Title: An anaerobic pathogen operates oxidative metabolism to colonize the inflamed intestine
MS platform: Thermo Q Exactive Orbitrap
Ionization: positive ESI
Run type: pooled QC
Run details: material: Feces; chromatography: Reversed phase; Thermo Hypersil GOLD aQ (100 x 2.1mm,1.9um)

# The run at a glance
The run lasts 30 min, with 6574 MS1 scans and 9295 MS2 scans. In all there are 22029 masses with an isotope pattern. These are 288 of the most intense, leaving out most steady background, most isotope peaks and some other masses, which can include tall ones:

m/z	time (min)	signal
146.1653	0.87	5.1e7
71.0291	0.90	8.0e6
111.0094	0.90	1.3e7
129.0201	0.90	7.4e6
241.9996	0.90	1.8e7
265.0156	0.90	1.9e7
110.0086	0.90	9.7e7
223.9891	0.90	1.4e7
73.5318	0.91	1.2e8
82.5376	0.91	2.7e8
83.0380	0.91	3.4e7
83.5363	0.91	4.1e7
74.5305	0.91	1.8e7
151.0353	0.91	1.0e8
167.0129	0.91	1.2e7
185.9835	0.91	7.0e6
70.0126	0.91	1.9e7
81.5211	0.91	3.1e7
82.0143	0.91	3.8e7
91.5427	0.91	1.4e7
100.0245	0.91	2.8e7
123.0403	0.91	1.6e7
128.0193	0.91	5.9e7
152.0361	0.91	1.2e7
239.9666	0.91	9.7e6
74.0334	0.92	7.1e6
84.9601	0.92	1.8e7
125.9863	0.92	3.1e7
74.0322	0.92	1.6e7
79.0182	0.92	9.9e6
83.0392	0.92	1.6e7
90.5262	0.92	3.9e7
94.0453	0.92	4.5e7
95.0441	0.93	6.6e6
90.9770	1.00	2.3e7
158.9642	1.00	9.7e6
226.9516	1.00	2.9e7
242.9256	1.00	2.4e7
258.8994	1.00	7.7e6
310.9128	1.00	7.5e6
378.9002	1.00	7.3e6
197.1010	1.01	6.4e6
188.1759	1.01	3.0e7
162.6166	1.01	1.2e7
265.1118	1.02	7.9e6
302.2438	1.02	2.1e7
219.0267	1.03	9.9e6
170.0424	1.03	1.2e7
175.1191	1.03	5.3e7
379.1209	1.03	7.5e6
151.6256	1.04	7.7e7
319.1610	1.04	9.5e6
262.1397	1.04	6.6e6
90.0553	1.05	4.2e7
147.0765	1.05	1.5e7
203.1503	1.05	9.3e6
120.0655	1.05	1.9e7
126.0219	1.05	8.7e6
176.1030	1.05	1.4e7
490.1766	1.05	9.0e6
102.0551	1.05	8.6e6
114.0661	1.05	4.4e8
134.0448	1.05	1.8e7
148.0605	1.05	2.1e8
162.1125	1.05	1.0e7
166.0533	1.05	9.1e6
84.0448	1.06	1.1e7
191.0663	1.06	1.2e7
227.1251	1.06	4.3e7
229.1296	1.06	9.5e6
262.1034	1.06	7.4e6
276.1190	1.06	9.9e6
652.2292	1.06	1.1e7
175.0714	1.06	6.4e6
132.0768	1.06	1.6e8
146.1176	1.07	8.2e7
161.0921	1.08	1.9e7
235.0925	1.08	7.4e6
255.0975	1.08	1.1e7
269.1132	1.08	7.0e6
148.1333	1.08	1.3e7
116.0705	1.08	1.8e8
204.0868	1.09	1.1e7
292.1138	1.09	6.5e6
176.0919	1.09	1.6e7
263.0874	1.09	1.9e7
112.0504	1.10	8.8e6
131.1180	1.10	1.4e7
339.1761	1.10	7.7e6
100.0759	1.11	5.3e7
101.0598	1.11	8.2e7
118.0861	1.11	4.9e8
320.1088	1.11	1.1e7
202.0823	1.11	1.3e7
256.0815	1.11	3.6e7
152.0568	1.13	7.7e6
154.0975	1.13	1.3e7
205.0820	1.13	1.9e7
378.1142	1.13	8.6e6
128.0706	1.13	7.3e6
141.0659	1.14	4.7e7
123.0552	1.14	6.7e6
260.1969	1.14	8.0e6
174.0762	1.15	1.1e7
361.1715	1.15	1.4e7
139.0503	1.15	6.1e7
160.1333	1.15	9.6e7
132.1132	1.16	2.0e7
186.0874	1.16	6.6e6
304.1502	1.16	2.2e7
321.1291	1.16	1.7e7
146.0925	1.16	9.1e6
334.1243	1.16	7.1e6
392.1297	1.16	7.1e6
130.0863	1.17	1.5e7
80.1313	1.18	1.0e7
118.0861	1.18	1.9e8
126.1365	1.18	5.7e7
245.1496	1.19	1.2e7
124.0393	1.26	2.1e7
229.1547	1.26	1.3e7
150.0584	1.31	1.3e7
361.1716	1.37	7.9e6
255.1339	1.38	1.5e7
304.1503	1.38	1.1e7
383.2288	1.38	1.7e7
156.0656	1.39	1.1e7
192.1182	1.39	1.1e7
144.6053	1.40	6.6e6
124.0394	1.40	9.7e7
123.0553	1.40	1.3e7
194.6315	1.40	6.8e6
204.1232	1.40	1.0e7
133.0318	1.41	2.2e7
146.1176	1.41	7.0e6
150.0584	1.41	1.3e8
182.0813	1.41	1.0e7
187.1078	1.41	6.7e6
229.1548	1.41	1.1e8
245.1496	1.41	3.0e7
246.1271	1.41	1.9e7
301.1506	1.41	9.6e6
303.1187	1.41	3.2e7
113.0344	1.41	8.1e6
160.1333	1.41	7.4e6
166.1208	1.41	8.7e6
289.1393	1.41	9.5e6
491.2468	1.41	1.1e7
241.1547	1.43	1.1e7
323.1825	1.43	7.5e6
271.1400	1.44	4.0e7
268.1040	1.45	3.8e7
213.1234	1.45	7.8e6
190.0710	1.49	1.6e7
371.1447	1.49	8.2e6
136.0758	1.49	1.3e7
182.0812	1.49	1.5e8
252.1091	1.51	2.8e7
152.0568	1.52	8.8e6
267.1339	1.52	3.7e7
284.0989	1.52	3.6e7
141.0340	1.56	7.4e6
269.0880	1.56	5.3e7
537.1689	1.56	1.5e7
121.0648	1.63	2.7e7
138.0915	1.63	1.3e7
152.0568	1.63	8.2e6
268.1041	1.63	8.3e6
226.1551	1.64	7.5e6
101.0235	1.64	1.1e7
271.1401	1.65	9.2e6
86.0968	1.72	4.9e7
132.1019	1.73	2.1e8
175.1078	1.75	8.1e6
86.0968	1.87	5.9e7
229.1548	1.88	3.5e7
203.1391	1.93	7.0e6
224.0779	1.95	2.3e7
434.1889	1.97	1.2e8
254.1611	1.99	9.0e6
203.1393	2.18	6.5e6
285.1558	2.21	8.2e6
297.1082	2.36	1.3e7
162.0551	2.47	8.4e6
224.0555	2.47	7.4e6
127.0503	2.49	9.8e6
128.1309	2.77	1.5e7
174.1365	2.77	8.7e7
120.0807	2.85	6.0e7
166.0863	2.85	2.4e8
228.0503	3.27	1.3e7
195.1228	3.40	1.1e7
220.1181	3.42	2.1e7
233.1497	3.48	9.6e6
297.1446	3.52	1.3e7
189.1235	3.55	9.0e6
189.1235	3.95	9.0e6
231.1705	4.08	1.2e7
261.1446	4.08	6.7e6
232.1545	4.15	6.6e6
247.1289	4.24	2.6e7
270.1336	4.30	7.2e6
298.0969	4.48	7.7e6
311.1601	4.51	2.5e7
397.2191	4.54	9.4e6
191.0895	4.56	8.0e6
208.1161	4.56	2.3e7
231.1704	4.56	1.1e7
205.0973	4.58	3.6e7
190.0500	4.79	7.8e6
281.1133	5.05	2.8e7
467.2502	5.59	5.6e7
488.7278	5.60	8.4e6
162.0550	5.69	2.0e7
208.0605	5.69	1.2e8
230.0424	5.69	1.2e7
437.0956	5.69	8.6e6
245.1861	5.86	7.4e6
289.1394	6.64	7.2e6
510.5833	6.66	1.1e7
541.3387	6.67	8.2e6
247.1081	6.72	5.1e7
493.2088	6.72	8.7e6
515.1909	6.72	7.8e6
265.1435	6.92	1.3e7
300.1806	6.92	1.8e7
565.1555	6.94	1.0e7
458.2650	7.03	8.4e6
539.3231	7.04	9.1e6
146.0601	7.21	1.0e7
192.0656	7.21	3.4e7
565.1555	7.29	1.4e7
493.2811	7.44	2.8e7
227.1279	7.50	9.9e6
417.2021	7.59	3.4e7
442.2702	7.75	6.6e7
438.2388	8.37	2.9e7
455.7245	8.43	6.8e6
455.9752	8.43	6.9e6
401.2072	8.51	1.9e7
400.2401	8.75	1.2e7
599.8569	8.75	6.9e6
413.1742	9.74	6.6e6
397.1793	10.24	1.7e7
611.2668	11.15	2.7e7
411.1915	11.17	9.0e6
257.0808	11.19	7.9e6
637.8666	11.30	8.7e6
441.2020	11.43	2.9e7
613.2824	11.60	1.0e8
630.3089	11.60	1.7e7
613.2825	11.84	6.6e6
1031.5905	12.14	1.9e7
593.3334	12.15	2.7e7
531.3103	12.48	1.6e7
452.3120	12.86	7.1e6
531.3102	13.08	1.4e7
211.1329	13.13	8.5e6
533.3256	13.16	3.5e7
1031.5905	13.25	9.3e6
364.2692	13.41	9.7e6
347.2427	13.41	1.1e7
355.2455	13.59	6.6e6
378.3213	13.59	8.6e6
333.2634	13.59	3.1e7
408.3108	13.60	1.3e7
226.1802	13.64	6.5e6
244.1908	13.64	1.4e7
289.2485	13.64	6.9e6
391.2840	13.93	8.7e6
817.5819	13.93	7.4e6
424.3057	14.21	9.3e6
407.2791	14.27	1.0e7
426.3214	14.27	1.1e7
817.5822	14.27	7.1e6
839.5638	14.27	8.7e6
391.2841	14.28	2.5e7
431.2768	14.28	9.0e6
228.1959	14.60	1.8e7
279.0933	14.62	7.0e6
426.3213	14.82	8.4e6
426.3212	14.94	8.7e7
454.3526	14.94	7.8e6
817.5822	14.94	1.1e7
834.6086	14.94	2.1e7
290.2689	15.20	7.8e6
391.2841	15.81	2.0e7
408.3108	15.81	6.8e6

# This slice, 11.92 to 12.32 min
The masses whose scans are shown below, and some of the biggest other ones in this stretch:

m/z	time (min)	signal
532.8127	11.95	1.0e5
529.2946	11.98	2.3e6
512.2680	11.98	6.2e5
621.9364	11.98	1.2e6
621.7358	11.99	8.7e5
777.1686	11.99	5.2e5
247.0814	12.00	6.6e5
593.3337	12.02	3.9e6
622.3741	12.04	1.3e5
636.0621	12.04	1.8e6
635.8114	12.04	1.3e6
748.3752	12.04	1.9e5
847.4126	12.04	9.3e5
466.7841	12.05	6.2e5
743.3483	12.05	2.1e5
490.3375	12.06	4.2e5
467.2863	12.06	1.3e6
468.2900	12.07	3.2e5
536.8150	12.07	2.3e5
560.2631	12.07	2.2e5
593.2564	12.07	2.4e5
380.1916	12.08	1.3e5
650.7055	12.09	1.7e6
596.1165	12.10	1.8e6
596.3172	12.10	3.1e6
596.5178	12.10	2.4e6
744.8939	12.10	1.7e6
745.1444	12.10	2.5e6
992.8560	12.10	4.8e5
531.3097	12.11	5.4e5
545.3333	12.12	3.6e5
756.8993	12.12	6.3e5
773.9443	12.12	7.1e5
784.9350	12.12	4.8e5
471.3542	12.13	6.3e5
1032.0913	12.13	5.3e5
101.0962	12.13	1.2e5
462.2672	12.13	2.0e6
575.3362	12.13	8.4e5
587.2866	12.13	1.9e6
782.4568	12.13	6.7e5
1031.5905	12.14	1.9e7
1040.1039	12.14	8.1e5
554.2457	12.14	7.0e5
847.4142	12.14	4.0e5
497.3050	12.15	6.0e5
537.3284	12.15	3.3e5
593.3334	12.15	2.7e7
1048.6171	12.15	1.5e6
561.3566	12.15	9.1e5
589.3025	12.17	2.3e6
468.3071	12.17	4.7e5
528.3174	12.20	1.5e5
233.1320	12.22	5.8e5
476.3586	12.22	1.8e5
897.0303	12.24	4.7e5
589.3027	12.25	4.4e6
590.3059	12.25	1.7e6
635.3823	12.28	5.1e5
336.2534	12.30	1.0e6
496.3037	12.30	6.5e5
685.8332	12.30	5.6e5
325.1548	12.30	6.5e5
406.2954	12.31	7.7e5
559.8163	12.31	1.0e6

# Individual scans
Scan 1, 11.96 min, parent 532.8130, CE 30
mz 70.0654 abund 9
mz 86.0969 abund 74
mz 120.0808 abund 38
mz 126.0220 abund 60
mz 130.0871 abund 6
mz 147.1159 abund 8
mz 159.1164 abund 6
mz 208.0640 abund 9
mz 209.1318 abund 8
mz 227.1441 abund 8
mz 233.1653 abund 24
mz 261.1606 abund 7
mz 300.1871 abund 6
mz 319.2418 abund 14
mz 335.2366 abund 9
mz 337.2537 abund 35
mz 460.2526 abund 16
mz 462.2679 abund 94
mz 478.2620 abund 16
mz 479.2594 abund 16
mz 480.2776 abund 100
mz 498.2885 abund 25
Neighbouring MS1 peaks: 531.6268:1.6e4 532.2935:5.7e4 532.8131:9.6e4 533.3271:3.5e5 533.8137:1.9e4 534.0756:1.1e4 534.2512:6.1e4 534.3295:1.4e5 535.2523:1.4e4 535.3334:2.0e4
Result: Fragments with one fitting formula: 120.0808 C8H10N+, 86.0969 C5H12N+, 70.0654 C4H8N+. The spectrum may be mixed.

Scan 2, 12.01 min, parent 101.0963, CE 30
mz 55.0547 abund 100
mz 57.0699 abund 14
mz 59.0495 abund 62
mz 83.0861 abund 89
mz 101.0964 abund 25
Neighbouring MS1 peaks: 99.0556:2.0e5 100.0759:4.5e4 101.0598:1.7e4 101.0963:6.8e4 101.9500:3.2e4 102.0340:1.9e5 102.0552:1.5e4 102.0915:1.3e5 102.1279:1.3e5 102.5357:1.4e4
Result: Likely formula C6H12O ([M+H]+, ion C6H13O+).
Annotated peaks:
  55.0547 C4H7+ (C2H6O lost)
  57.0699 C4H9+ (C2H4O lost)
  59.0495 C3H7O+ (C3H6 lost)
  83.0861 C6H11+ (H2O lost)
  101.0964 C6H13O+ (precursor)

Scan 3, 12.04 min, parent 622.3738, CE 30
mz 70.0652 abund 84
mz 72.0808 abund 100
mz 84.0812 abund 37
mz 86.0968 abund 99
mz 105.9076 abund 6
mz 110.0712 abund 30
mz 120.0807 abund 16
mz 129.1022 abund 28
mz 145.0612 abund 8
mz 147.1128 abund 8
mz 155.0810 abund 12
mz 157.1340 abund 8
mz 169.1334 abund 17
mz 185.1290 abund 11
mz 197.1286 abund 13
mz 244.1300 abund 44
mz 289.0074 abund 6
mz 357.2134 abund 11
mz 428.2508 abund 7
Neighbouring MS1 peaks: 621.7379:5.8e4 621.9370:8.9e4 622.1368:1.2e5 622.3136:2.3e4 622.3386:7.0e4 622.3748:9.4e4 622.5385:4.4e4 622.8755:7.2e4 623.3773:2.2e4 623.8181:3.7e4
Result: Fragments with one fitting formula: 169.1334 C9H17N2O+, 157.1340 C8H17N2O+, 147.1128 C6H15N2O2+, 145.0612 C5H9N2O3+, 129.1022 C6H13N2O+, 120.0807 C8H10N+, 110.0712 C5H8N3+, 86.0968 C5H12N+, 84.0812 C5H10N+, 72.0808 C4H10N+, 70.0652 C4H8N+. The spectrum may be mixed.

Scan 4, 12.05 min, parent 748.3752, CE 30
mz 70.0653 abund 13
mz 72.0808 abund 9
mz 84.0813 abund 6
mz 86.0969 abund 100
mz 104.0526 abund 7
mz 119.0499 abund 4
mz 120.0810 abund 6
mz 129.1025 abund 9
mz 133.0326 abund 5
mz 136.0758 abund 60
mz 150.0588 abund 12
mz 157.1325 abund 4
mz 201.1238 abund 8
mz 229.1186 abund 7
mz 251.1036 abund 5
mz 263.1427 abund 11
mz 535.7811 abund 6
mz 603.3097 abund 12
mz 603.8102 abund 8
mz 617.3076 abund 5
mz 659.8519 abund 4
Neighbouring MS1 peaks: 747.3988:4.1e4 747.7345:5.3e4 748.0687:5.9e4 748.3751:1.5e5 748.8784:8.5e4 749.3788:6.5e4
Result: Fragments with one fitting formula: 136.0758 C8H10NO+, 129.1025 C6H13N2O+, 120.0810 C8H10N+, 86.0969 C5H12N+, 84.0813 C5H10N+, 72.0808 C4H10N+, 70.0653 C4H8N+. The spectrum may be mixed.

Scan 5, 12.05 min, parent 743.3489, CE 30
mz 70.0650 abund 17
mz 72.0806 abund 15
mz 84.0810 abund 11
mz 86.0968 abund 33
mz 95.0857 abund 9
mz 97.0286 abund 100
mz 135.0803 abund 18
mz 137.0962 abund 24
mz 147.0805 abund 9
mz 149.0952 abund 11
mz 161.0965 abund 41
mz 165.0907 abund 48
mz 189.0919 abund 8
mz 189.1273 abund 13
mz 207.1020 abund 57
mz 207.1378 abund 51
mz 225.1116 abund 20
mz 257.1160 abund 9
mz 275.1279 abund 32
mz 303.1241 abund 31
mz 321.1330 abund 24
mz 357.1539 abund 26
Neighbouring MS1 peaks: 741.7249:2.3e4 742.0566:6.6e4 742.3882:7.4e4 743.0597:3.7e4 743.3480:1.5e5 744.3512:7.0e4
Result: Fragments with one fitting formula: 137.0962 C9H13O+, 135.0803 C9H11O+, 97.0286 C5H5O2+, 95.0857 C7H11+, 86.0968 C5H12N+, 84.0810 C5H10N+, 72.0806 C4H10N+, 70.0650 C4H8N+.

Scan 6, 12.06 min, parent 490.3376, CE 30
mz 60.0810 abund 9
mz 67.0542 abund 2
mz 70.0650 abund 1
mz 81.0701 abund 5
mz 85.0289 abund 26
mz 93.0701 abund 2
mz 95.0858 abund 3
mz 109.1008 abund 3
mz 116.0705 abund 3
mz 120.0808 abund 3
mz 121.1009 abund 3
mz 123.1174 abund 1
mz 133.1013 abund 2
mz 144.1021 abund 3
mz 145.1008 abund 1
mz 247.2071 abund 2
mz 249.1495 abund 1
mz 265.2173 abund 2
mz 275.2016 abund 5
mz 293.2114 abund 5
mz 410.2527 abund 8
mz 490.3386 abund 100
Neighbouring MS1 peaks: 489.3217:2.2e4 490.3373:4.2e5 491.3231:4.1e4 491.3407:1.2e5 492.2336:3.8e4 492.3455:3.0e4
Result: Tentatively the lipid CAR 18:1;O4 (C25H47NO8, [M+H]+).
Annotated peaks:
  60.0810 C3H10N+
  67.0542 C5H7+
  70.0650 C4H8N+
  81.0701 C6H9+
  85.0289 C4H5O2+
  93.0701 C7H9+
  95.0858 C7H11+
  109.1008 C8H13+
  116.0705 C5H10NO2+
  120.0808 C8H10N+
  121.1009 C9H13+
  123.1174 C9H15+
  133.1013 C10H13+
  144.1021 C7H14NO2+
  145.1008 C11H13+
  249.1495 C15H21O3+
  265.2173 C17H29O2+
  490.3386 C25H48NO8+ (precursor)

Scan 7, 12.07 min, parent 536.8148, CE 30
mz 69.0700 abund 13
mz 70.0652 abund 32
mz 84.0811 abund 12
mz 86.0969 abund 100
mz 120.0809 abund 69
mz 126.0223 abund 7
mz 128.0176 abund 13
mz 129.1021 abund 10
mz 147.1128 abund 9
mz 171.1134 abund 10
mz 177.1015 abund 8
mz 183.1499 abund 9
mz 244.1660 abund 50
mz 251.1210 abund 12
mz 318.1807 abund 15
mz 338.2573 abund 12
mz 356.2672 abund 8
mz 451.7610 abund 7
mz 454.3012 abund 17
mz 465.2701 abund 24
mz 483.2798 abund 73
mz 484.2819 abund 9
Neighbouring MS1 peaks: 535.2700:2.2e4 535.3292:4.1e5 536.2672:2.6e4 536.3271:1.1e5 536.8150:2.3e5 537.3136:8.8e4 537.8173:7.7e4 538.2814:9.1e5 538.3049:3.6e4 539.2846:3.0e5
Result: Fragments with one fitting formula: 171.1134 C8H15N2O2+, 147.1128 C6H15N2O2+, 129.1021 C6H13N2O+, 120.0809 C8H10N+, 86.0969 C5H12N+, 84.0811 C5H10N+, 70.0652 C4H8N+, 69.0700 C5H9+.

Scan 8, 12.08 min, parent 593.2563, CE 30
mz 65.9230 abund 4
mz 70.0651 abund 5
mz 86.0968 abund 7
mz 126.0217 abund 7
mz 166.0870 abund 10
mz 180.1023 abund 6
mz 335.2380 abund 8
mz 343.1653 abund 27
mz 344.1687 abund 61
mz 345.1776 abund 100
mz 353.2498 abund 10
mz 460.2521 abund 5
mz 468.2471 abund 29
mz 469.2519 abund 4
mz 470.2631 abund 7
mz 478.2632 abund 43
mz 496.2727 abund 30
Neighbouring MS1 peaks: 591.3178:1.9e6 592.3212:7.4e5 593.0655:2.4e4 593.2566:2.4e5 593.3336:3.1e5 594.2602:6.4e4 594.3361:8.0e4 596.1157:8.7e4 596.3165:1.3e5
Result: Fragments with one fitting formula: 86.0968 C5H12N+, 70.0651 C4H8N+. The spectrum may be mixed.

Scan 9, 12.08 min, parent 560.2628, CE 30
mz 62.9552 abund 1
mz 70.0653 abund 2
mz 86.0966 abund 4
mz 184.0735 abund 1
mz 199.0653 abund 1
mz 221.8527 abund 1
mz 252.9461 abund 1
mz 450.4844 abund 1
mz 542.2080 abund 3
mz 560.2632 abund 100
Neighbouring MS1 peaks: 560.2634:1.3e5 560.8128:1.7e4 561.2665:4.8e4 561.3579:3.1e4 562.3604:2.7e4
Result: Fragments with one fitting formula: 86.0966 C5H12N+, 70.0653 C4H8N+.

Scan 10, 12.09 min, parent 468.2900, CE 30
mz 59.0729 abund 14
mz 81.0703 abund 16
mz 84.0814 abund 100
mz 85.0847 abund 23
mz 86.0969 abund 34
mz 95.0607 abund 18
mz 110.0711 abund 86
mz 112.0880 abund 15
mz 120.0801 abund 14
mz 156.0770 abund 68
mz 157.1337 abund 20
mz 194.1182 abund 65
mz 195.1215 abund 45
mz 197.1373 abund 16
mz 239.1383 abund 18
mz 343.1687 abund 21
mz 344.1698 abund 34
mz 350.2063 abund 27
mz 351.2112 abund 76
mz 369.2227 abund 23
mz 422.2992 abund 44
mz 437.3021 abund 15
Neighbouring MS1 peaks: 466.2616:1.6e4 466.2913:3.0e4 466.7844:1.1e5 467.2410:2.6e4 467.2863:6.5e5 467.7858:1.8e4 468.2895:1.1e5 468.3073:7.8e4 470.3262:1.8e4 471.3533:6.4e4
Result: Fragments with one fitting formula: 157.1337 C8H17N2O+, 156.0770 C6H10N3O2+, 110.0711 C5H8N3+, 95.0607 C5H7N2+, 86.0969 C5H12N+, 84.0814 C5H10N+, 81.0703 C6H9+.

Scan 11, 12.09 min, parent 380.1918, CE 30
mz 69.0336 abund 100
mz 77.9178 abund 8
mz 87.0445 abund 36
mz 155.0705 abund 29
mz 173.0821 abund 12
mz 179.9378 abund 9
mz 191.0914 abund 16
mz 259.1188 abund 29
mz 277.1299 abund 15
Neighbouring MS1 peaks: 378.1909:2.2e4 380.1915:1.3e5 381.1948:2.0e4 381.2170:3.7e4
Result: Likely CC(O)CC(=O)OC(C)CC(=O)OC(C)CC(=O)OC(C)CC(=O)O (C16H26O9, [M+NH4]+). Class: Carboxylic acids and derivatives.
Annotated peaks:
  69.0336 C4H5O+
  87.0445 C4H7O2+
  155.0705 C8H11O3+
  191.0914 C8H15O5+
  259.1188 C12H19O6+
Possible structures for C16H26O9 [M+NH4]+ (probability):
  CC(O)CC(=O)OC(C)CC(=O)OC(C)CC(=O)OC(C)CC(=O)O 0.78
  other 0.22

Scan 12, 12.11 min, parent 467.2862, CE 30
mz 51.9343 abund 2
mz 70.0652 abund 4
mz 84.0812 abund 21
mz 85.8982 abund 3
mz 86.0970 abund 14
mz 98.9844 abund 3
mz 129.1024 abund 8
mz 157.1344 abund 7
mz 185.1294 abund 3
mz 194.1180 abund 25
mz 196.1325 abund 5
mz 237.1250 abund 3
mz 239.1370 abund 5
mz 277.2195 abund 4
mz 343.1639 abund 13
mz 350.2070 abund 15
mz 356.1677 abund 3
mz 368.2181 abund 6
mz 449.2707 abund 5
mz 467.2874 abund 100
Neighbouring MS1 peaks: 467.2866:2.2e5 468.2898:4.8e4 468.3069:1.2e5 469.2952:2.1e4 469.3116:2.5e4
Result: Fragments with one fitting formula: 129.1024 C6H13N2O+, 86.0970 C5H12N+, 84.0812 C5H10N+, 70.0652 C4H8N+. Candidate ion formulas, none certain: C23H39N4O6+ 0.22.

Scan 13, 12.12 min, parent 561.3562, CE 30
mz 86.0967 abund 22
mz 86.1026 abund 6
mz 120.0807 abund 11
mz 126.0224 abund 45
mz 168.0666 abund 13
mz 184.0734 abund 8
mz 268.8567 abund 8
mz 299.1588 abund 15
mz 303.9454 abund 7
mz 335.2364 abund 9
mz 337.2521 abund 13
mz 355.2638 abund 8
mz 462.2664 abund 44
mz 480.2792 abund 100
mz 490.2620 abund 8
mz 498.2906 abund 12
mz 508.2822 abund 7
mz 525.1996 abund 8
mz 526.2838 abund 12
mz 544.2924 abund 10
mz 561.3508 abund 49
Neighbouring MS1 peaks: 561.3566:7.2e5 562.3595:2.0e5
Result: Fragments with one fitting formula: 120.0807 C8H10N+, 86.0967 C5H12N+.

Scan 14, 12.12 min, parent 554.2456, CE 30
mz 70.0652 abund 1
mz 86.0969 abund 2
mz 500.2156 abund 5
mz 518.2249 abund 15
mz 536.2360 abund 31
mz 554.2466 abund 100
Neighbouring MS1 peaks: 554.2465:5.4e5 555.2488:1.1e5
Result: Neutral losses: H2O to 536.2360, 2 H2O to 518.2249. Candidate ion formulas, none certain: C34H37NO4P+ 0.15.

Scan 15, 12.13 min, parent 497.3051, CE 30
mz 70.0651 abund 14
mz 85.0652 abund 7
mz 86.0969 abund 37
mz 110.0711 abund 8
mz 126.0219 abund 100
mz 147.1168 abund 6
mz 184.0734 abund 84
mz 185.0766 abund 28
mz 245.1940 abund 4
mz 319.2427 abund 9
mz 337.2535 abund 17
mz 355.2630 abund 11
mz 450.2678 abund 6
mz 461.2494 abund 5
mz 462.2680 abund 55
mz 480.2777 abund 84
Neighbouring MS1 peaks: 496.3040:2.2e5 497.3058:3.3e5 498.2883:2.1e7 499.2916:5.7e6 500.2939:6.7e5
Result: Ion formula probably C23H47NO8P+. What was isolated is the M+1 isotope of that ion.

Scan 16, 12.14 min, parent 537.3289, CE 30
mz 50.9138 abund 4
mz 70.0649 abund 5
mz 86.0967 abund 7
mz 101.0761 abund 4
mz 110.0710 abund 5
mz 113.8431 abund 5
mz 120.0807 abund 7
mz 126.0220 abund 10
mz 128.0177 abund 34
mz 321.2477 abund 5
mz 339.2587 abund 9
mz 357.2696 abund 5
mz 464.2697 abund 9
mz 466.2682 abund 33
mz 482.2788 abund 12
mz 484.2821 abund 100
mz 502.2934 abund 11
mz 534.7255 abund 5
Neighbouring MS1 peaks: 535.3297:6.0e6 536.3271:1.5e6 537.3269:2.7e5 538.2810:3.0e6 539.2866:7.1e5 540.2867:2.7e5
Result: Ion formula probably C25H50N2O8P+. Another ion of the same compound would help confirm this.
Annotated peaks:
  70.0649 C4H8N+
  86.0967 C5H12N+
  120.0807 C8H10N+
  484.2821 C25H43NO6P+ (2 H2O + NH3 lost)
  502.2934 C25H45NO7P+ (H2O + NH3 lost)

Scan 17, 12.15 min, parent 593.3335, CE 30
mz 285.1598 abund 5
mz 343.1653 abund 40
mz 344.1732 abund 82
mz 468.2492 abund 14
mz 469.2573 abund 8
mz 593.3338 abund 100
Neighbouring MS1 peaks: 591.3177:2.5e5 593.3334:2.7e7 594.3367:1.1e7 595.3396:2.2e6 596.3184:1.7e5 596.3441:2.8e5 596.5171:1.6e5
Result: Likely formula C33H44N4O6 ([M+H]+, ion C33H45N4O6+). Class: Tetrapyrroles and derivatives.
Annotated peaks:
  285.1598 C17H21N2O2+
  343.1653 C19H23N2O4+
  344.1732 C19H24N2O4+•
  468.2492 C26H34N3O5+
  593.3338 C33H45N4O6+ (precursor)
Possible structures for C33H44N4O6 [M+H]+ (probability):
  CCC1=C(C)C(Cc2[nH]c(C=C3N=C(CC4NC(=O)C(C)C4CC)C(C)=C3CCC(=O)O)c(CCC(=O)O)c2C)NC1=O (in silico) 0.16
  other 0.84

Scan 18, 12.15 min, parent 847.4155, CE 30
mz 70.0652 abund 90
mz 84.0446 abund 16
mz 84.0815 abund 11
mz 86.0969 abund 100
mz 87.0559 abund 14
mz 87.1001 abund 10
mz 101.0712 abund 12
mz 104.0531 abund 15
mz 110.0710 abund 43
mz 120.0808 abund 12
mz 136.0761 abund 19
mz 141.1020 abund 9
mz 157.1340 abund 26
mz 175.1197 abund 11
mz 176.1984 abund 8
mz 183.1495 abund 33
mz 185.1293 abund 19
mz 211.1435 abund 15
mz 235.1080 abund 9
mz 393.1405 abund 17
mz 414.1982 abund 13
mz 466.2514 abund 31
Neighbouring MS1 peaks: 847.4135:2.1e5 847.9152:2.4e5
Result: Fragments with one fitting formula: 157.1340 C8H17N2O+, 141.1020 C7H13N2O+, 136.0761 C8H10NO+, 120.0808 C8H10N+, 110.0710 C5H8N3+, 101.0712 C4H9N2O+, 87.0559 C3H7N2O+, 86.0969 C5H12N+, 84.0446 C4H6NO+, 70.0652 C4H8N+. The spectrum may be mixed.

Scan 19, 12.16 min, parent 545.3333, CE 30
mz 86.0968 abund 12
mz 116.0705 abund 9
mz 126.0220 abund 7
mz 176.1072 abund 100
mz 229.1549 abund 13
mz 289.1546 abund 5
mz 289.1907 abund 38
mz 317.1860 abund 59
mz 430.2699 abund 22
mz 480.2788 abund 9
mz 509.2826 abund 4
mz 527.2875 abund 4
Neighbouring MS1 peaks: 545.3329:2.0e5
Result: Likely formula C29H44N4O6 ([M+H]+, ion C29H45N4O6+).
Annotated peaks:
  86.0968 C5H12N+
  116.0705 C5H10NO2+
  176.1072 C11H14NO+
  229.1549 C11H21N2O3+
  289.1546 C16H21N2O3+
  289.1907 C17H25N2O2+
  317.1860 C18H25N2O3+
  430.2699 C24H36N3O4+

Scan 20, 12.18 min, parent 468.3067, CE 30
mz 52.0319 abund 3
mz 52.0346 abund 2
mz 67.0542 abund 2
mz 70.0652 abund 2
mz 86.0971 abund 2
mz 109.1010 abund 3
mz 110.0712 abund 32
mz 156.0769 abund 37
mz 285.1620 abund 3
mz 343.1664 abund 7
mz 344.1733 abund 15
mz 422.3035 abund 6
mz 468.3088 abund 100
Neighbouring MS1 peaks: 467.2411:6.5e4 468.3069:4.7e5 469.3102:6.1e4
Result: Ion formula probably C24H42N3O6+. This scan alone may not settle the call.
Annotated peaks:
  67.0542 C5H7+
  70.0652 C4H8N+
  86.0971 C5H12N+
  109.1010 C8H13+
  110.0712 C5H8N3+
  156.0769 C6H10N3O2+
  468.3088 C24H42N3O6+ (precursor)

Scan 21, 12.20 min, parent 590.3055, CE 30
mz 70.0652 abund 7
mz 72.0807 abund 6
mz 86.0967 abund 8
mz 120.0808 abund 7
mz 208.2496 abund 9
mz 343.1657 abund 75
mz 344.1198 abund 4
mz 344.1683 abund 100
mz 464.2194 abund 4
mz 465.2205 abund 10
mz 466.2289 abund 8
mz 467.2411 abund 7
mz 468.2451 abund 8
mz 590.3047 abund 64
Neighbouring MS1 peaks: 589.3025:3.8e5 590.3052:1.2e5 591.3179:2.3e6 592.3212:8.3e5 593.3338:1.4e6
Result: Tentatively C=CC1=C(C)C(CC2=NC(=Cc3[nH]c(CC4NC(=O)C(C)=C4CC)c(C)c3CCC(=O)O)C(CCC(=O)O)=C2C)NC1=O (C33H40N4O6, [M+H]+). Class: Tetrapyrroles and derivatives. What was isolated is the M+1 isotope of that ion.

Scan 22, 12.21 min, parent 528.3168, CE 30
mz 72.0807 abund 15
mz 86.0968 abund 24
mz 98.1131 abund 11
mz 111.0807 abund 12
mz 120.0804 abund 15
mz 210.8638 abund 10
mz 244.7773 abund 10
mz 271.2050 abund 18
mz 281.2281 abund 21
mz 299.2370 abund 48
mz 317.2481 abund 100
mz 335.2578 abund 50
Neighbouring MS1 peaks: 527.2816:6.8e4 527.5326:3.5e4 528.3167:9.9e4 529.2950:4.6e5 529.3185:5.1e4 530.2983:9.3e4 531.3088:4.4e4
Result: Ion formula probably C27H46NO9+. This spectrum alone may not be enough to confirm it.
Annotated peaks:
  111.0807 C7H11O+
  271.2050 C19H27O+
  299.2370 C21H31O+
  317.2481 C21H33O2+
  335.2578 C21H35O3+

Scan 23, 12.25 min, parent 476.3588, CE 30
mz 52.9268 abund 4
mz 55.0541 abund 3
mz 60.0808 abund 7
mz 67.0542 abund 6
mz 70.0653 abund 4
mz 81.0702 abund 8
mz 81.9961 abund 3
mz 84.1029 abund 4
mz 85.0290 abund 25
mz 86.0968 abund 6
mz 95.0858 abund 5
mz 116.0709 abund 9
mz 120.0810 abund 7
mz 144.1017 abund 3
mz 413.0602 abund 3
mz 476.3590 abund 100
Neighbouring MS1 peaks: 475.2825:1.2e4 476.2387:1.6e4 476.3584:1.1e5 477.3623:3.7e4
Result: Tentatively the lipid CAR 18:0;O3 (C25H49NO7, [M+H]+).
Annotated peaks:
  55.0541 C4H7+
  60.0808 C3H10N+
  67.0542 C5H7+
  70.0653 C4H8N+
  81.0702 C6H9+
  85.0290 C4H5O2+
  86.0968 C5H12N+
  95.0858 C7H11+
  116.0709 C5H10NO2+
  120.0810 C8H10N+
  144.1017 C7H14NO2+
  476.3590 C25H50NO7+ (precursor)

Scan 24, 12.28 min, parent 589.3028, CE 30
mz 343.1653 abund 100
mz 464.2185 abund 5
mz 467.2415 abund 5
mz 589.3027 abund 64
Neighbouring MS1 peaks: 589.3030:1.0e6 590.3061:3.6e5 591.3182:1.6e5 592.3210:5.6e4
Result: Tentatively C=CC1=C(C)C(CC2=NC(=Cc3[nH]c(CC4NC(=O)C(C)=C4CC)c(C)c3CCC(=O)O)C(CCC(=O)O)=C2C)NC1=O (C33H40N4O6, [M+H]+). Class: Tetrapyrroles and derivatives.
Annotated peaks:
  343.1653 C19H23N2O4+
  464.2185 C26H30N3O5+
  589.3027 C33H41N4O6+ (precursor)
Possible structures for C33H40N4O6 [M+H]+ (probability):
  C=CC1=C(C)C(CC2=NC(=Cc3[nH]c(CC4NC(=O)C(C)=C4CC)c(C)c3CCC(=O)O)C(CCC(=O)O)=C2C)NC1=O 0.61
  other 0.39

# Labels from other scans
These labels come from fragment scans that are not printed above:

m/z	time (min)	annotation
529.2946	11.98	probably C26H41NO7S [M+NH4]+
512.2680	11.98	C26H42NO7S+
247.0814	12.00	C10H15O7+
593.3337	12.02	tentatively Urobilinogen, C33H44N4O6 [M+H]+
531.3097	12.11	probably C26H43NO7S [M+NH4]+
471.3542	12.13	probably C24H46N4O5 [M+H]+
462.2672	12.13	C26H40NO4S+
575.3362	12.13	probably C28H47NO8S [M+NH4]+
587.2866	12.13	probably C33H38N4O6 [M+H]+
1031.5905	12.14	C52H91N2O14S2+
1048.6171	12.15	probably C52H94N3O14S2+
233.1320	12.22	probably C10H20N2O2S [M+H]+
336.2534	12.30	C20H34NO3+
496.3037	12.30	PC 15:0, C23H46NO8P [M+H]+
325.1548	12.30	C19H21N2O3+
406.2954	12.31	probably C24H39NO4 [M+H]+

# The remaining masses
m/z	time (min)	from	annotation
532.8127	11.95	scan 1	unassigned
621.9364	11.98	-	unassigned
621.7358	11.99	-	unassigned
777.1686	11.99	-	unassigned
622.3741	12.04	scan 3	unassigned
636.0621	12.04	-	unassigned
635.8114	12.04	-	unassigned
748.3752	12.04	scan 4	unassigned
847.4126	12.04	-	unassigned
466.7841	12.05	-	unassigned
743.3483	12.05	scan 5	unassigned
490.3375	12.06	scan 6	tentatively CAR 18:1;O4, C25H47NO8 [M+H]+
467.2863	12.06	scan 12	unassigned
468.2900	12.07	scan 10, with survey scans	probably an isotope peak of 467.2863
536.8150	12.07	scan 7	unassigned
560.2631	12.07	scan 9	unassigned
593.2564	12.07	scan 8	unassigned
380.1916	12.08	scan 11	likely CC(O)CC(=O)OC(C)CC(=O)OC(C)CC(=O)OC(C)CC(=O)O, C16H26O9 [M+NH4]+
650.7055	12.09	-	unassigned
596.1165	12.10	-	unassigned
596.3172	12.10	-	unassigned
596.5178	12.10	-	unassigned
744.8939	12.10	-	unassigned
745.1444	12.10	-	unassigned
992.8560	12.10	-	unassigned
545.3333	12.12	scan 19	probably C29H44N4O6 [M+H]+
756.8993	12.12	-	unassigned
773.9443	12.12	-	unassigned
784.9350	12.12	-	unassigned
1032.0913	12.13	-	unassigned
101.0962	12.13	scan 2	probably C6H12O [M+H]+
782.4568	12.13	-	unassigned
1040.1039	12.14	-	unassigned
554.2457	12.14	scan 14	unassigned
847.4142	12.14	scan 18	unassigned
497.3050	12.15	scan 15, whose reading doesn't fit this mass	unassigned
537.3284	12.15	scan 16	tentatively C25H50N2O8P+
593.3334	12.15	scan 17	probably C33H44N4O6 [M+H]+
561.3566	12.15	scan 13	unassigned
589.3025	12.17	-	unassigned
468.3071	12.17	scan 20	tentatively C24H42N3O6+
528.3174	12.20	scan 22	tentatively C27H46NO9+
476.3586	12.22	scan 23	tentatively CAR 18:0;O3, C25H49NO7 [M+H]+
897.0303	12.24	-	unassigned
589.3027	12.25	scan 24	tentatively C=CC1=C(C)C(CC2=NC(=Cc3[nH]c(CC4NC(=O)C(C)=C4CC)c(C)c3CCC(=O)O)C(CCC(=O)O)=C2C)NC1=O, C33H40N4O6 [M+H]+
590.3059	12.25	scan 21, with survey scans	probably an isotope peak of 589.3027
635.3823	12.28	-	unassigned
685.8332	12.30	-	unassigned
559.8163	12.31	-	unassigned